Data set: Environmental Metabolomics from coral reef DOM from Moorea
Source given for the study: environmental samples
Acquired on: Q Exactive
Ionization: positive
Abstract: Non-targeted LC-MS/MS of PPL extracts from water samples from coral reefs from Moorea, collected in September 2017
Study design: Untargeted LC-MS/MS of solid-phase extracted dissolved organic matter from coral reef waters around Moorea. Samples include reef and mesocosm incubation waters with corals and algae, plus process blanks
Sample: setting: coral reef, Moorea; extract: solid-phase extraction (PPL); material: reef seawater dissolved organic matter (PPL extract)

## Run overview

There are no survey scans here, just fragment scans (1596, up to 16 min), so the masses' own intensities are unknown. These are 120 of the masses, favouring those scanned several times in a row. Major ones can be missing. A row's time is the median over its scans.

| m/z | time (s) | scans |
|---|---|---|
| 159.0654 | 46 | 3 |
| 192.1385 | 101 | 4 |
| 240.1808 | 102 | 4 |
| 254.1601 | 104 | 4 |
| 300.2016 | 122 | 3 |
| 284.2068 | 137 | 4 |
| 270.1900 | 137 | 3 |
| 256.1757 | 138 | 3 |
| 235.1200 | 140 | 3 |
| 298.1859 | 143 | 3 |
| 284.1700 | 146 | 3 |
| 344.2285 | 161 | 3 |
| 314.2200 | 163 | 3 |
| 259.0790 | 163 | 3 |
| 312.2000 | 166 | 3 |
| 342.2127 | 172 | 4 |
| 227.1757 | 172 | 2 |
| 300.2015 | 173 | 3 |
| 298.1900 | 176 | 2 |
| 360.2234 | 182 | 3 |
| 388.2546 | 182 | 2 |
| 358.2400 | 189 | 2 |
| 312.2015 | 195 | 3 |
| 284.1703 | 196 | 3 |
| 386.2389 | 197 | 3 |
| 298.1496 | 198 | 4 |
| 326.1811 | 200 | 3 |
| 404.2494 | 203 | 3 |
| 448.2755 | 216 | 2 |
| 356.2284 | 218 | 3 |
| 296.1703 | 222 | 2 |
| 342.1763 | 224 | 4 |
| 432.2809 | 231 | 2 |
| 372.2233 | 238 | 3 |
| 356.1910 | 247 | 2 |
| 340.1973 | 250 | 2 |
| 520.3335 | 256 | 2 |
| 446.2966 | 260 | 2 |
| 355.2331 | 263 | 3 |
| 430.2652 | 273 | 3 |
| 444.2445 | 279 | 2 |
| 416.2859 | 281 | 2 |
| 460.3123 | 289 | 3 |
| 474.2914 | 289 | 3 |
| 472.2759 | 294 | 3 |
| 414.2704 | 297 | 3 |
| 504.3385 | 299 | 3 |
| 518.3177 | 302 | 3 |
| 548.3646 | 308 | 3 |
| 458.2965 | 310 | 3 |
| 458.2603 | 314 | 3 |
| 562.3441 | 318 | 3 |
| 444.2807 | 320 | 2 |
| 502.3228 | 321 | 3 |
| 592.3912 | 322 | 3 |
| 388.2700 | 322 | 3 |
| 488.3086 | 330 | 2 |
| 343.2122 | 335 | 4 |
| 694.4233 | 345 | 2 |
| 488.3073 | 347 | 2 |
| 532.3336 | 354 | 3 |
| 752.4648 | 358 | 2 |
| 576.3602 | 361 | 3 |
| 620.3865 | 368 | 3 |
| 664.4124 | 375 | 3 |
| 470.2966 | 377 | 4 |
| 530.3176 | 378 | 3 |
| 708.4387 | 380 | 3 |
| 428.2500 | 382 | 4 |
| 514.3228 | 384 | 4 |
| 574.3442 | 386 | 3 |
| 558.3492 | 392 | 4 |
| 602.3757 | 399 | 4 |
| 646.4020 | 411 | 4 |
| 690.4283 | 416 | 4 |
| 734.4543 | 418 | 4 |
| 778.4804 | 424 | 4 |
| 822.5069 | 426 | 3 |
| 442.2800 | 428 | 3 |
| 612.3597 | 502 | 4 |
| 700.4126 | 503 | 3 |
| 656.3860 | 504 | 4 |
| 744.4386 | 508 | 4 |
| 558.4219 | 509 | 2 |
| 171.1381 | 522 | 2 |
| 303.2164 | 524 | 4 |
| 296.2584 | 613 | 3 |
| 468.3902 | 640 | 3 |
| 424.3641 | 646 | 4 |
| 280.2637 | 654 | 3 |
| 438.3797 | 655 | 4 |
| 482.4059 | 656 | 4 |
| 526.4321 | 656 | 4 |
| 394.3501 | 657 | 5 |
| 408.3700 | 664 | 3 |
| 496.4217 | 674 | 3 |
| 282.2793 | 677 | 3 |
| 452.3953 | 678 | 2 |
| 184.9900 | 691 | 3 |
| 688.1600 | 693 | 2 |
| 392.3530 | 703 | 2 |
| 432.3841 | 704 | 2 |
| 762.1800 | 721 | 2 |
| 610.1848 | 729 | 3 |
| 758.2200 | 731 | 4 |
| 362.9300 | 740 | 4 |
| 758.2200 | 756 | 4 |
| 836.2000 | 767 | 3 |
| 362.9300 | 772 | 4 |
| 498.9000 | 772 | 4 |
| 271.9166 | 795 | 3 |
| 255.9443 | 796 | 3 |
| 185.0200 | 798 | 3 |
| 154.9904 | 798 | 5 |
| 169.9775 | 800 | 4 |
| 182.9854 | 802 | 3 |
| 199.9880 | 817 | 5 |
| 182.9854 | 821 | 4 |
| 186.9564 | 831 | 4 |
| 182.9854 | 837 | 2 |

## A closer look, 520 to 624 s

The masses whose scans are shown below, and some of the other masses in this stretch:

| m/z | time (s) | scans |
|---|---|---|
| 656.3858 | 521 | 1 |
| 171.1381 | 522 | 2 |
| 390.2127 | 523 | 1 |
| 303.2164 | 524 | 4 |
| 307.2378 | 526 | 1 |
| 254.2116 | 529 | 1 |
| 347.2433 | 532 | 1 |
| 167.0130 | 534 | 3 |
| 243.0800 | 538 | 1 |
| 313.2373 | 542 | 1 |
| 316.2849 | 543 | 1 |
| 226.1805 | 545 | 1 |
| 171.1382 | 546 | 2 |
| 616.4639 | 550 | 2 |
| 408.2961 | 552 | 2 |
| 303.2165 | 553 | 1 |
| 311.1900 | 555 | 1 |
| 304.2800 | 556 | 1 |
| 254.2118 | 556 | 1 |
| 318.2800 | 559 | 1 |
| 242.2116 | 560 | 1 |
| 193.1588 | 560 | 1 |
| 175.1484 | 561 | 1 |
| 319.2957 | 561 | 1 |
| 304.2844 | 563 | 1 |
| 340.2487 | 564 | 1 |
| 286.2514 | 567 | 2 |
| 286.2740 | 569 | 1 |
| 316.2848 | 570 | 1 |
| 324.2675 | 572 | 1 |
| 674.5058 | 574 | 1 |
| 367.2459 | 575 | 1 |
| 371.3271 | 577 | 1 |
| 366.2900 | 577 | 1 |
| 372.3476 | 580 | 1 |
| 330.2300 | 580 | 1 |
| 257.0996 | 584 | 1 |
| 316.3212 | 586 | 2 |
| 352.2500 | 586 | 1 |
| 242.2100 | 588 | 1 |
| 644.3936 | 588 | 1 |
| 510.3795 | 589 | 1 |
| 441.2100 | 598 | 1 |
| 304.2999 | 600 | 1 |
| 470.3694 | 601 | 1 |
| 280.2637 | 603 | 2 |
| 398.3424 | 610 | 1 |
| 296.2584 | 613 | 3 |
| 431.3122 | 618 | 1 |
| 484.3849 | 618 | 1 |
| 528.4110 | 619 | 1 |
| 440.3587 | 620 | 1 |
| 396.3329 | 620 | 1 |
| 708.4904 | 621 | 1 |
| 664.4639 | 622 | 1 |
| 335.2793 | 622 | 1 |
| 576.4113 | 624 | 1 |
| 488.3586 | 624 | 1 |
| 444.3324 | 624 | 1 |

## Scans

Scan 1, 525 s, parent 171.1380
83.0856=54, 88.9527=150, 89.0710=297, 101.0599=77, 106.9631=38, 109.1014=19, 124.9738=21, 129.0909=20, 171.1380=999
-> Ion C10H19O2+, likely [M+H]+ of C10H18O2; structure open.

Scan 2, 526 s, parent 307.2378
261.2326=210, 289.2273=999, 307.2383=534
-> Fragments: 289.2273 C18H29N2O+, 261.2326 C17H29N2+. Ion C18H31N2O2+, likely [M+H]+ of C18H30N2O2; structure open. Estimated probability 0.80.

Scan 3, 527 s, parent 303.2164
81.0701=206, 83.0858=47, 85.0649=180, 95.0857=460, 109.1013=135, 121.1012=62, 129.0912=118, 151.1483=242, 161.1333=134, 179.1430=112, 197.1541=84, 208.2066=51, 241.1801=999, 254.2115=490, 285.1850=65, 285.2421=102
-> Fragment formulas: 241.1801 C14H25O3+, 151.1483 C11H19+, 95.0857 C7H11+, 81.0701 C6H9+. Ion C16H31O5+, likely [M+H]+ of C16H30O5; structure open. Estimated probability 0.86.

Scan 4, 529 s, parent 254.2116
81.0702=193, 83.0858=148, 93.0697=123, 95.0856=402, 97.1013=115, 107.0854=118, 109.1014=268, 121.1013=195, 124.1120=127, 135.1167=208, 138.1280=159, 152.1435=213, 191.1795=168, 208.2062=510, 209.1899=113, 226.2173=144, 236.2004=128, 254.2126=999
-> Assigned product ions: 208.2062 C14H26N+, 95.0856 C7H11+. Ion formula C15H28NO2+; adduct and structure open. Estimated probability 0.99.

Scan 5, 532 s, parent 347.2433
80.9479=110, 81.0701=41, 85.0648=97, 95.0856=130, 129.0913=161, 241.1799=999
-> Fragment formulas: 241.1799 C14H25O3+, 129.0913 C7H13O2+, 95.0856 C7H11+, 85.0648 C5H9O+. Ion C18H35O6+, likely [M+H]+ of C18H34O6; structure open. Estimated probability 0.93.
Possible structures for C18H34O6 [M+H]+ (probability):
  O=C(O)CCCCCCCCCCCCC(=O)OCCOCCO (in silico) (0.11)
  O=CCCCCCCCCCCC(=O)OCCOCCOCCO (in silico) (0.03)
  something else (0.86)

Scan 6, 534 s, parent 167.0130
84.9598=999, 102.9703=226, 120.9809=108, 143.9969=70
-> Likely inorganic or metal-containing ion. Estimated probability 0.80.

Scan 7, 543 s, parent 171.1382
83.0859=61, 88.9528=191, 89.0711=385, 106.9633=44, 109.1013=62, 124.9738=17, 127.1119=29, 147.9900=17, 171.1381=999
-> Fragments: 127.1119 C8H15O+, 109.1013 C8H13+, 83.0859 C6H11+. Ion C10H19O2+, likely [M+H]+ of C10H18O2; structure open.

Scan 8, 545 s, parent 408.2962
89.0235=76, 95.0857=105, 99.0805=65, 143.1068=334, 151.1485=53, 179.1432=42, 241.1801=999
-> Best ion formula, uncertain: C20H42NO7+. This ion alone may not settle the call. Some main peaks are unassigned, so the spectrum may be mixed.

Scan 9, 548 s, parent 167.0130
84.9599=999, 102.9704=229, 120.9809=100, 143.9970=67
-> Likely inorganic or metal-containing ion. Estimated probability 0.80.

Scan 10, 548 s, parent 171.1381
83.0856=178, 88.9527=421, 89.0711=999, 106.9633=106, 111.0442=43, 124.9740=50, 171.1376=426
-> Ion C10H19O2+, likely [M+H]+ of C10H18O2; structure open.

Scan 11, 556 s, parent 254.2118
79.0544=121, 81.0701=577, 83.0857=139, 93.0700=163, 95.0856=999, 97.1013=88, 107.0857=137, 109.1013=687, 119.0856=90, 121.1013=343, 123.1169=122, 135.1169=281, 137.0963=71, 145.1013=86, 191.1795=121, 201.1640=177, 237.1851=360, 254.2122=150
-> Fragment formulas: 109.1013 C8H13+, 95.0856 C7H11+, 81.0701 C6H9+. Ion formula C15H28NO2+; adduct and structure open. Estimated probability 0.97.

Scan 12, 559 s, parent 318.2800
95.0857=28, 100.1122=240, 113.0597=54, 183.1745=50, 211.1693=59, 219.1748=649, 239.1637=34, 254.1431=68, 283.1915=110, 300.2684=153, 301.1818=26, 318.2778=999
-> Fragment formulas: 219.1748 C15H23O+, 100.1122 C6H14N+. Ion formula C21H36NO+; adduct and structure open. Estimated probability 1.00.

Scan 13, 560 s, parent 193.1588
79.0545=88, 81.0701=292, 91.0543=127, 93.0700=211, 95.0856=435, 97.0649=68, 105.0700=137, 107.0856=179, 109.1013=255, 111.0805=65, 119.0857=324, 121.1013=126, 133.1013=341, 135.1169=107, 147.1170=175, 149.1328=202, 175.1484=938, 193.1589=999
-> Fragments: 175.1484 C13H19+, 119.0857 C9H11+, 95.0856 C7H11+, 81.0701 C6H9+. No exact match. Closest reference: FA 14:1 ([M+H-H2O]+ 209.1900), shifted by -16.0313 (-CH4). That gives C13H21O+. Treat the relationship as a lead only.

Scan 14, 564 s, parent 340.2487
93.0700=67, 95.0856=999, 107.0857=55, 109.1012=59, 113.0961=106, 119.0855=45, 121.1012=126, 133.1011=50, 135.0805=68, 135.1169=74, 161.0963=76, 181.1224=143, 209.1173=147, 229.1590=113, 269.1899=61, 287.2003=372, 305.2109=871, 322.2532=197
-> Ion formula C19H34NO4+; adduct and structure open. Estimated probability 1.00.

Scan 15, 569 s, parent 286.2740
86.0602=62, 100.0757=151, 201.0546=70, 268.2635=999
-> Ion C17H36NO2+, likely [M+H]+ of C17H35NO2; structure open. Estimated probability 0.89.

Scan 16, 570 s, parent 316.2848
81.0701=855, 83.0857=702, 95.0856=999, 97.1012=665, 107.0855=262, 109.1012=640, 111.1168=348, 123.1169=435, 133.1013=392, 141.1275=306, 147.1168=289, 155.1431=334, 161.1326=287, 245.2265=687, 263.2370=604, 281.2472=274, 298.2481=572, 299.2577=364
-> Fragments: 95.0856 C7H11+, 81.0701 C6H9+. Ion formula C18H38NO3+; adduct and structure open. Estimated probability 1.00.

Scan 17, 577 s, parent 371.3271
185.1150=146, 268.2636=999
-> Ion formula C21H43N2O3+; adduct and structure open. Estimated probability 1.00.

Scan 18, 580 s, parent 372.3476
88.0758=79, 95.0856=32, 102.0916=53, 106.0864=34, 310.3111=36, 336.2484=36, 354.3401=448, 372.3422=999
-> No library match. No formula scored well. Fragments with one fitting formula: 106.0864 C4H12NO2+, 102.0916 C5H12NO+, 95.0856 C7H11+, 88.0758 C4H10NO+.

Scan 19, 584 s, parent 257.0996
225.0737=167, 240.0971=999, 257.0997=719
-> Ion C16H17OS+, likely [M+H]+ of C16H16OS; structure open. Estimated probability 0.90.
Possible structures for C16H16OS [M+H]+ (probability):
  3-ethyl-8-methyl-6H-benzo[c]thiochromene 5-oxide, CCc1ccc2c(c1)S(=O)Cc1cc(C)ccc1-2 (0.04)
  2,9,9-trimethylthioxanthene 10-oxide, Cc1ccc2c(c1)C(C)(C)c1ccccc1S2=O (0.03)
  CCc1ccc2c(c1)S(=O)c1cc(CC)ccc1-2 (in silico) (0.03)
  something else (0.90)

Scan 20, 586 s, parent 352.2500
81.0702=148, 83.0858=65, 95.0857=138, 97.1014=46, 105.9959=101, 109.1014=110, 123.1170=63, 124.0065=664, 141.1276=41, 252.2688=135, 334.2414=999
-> Peaks explained: 334.2414 C17H36NO3S+, 252.2688 C17H34N+, 124.0065 C2H6NO3S+, 109.1014 C8H13+, 95.0857 C7H11+, 81.0702 C6H9+. Ion C17H38NO4S+, likely [M+H]+ of C17H37NO4S; structure open. Estimated probability 0.99. Class: Organic sulfonic acids and derivatives.

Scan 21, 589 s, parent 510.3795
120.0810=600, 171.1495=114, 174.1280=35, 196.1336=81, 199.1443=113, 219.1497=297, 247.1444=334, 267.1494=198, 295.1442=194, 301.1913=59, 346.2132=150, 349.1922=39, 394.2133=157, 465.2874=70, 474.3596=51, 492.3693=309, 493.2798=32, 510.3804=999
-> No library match. Tentative formulas, best first: C30H48N5O2+, score 0.32. Mass differences fit H2O to 492.3693. Fragments with one fitting formula: 174.1280 C12H16N+, 171.1495 C9H19N2O+, 120.0810 C8H10N+.

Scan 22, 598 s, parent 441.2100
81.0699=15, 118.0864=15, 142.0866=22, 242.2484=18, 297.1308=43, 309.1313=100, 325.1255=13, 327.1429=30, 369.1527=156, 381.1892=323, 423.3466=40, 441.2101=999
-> Fragment formulas: 381.1892 C18H30NaO7+, 369.1527 C16H26NaO8+. Ion C20H34NaO9+, likely [M+Na]+ of C20H34O9; structure open. Estimated probability 0.96. Class: Carboxylic acids and derivatives.

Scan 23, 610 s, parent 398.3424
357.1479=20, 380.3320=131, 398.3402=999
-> Ion formula C27H44NO+; adduct and structure open. Estimated probability 0.94.

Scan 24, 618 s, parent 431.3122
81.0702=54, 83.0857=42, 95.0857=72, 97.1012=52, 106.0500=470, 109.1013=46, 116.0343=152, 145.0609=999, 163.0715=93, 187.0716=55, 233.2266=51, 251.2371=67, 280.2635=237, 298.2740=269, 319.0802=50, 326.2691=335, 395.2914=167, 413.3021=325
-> Fragments: 413.3021 C22H41N2O5+, 326.2691 C19H36NO3+, 145.0609 C5H9N2O3+, 106.0500 C3H8NO3+. Ion C22H43N2O6+, likely [M+H]+ of C22H42N2O6; structure open. Estimated probability 0.98. Class: Carboxylic acids and derivatives.

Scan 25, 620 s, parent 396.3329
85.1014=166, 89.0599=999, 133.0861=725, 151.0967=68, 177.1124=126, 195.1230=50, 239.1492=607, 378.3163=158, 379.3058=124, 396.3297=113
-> Fragments: 239.1492 C10H23O6+, 89.0599 C4H9O2+. Ion C20H46NO6+, likely [M+NH4]+ of C20H42O6; structure open. Estimated probability 0.95. Class: Organooxygen compounds.
Possible structures for C20H42O6 [M+NH4]+ (probability):
  2-[2-[2-[2-(2-decoxyethoxy)ethoxy]ethoxy]ethoxy]ethanol, CCCCCCCCCCOCCOCCOCCOCCOCCO (0.52)
  CCCCC(C)CCCCOCCOCCOCCOCCOCCO (0.06)
  CCCCCCC(C)CCOCCOCCOCCOCCOCCO (0.05)
  CC(C)CCCCCCCOCCOCCOCCOCCOCCO (0.04)
  CCCCCC(C)CCCOCCOCCOCCOCCOCCO (0.04)
  something else (0.29)

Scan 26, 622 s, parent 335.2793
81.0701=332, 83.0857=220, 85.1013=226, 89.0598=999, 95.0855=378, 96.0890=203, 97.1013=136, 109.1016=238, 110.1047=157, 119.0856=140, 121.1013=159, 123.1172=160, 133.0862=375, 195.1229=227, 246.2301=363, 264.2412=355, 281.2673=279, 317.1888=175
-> Assigned product ions: 95.0855 C7H11+, 81.0701 C6H9+. Ion C18H39O5+, likely [M+H]+ of C18H38O5; structure open. Estimated probability 0.90. Class: Organooxygen compounds.

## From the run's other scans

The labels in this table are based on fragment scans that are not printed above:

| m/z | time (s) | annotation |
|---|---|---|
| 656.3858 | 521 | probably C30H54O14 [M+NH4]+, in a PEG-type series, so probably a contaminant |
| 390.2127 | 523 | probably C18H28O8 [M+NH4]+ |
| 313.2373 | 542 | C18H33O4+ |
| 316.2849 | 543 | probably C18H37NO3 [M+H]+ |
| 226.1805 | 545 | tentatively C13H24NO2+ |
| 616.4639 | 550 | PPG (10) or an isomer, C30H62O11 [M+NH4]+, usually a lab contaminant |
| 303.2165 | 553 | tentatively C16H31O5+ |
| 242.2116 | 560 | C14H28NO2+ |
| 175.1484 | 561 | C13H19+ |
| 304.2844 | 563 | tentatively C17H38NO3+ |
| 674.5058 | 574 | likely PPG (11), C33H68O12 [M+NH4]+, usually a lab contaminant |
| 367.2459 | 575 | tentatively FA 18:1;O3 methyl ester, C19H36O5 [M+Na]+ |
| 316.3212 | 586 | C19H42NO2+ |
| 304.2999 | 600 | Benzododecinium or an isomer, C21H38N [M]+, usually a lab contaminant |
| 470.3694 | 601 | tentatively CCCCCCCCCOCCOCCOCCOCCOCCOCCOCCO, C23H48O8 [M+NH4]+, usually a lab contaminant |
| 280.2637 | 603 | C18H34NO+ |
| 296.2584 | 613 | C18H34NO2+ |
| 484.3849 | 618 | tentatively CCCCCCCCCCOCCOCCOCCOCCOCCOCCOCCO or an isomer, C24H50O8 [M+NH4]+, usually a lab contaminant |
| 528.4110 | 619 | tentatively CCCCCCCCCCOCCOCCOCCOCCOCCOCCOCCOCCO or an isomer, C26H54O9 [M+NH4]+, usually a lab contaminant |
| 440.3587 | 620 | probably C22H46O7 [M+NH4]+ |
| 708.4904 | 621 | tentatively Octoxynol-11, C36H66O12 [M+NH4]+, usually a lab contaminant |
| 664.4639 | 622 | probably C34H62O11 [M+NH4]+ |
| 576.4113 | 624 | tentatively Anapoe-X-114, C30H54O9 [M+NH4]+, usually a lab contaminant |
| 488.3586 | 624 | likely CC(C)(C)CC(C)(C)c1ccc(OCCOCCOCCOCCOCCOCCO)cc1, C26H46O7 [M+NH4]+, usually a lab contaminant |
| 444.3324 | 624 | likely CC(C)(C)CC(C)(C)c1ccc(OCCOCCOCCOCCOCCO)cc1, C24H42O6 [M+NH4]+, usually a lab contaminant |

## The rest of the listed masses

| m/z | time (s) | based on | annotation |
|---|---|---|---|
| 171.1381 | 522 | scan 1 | probably C10H18O2 [M+H]+ |
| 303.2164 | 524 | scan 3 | probably C16H30O5 [M+H]+ |
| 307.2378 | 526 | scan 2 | probably C18H30N2O2 [M+H]+ |
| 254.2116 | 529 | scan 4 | C15H28NO2+ |
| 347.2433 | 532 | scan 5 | probably C18H34O6 [M+H]+ |
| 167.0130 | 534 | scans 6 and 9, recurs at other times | probably an inorganic or metal-containing ion (perhaps background, or a peak's tail) |
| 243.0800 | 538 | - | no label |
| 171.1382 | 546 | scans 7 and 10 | probably C10H18O2 [M+H]+ |
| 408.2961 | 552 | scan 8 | tentatively C20H42NO7+ (the spectrum may be mixed) |
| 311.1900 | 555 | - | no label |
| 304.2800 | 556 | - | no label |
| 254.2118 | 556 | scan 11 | C15H28NO2+ |
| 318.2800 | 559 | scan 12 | C21H36NO+ |
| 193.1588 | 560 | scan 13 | C13H21O+ |
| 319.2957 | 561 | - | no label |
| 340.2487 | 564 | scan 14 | C19H34NO4+ |
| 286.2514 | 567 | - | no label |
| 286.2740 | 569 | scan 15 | probably C17H35NO2 [M+H]+ |
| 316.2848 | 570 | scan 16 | C18H38NO3+ |
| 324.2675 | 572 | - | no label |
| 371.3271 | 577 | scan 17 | C21H43N2O3+ |
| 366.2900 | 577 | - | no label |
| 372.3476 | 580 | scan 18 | no label |
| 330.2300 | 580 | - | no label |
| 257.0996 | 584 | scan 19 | probably C16H16OS [M+H]+ |
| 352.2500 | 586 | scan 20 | probably C17H37NO4S [M+H]+ |
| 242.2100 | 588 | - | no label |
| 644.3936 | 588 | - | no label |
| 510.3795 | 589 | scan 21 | no label |
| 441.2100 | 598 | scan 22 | probably C20H34O9 [M+Na]+ |
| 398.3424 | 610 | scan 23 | C27H44NO+ |
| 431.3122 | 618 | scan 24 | probably C22H42N2O6 [M+H]+ |
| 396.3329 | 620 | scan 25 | probably C20H42O6 [M+NH4]+ |
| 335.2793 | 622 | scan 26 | probably C18H38O5 [M+H]+ |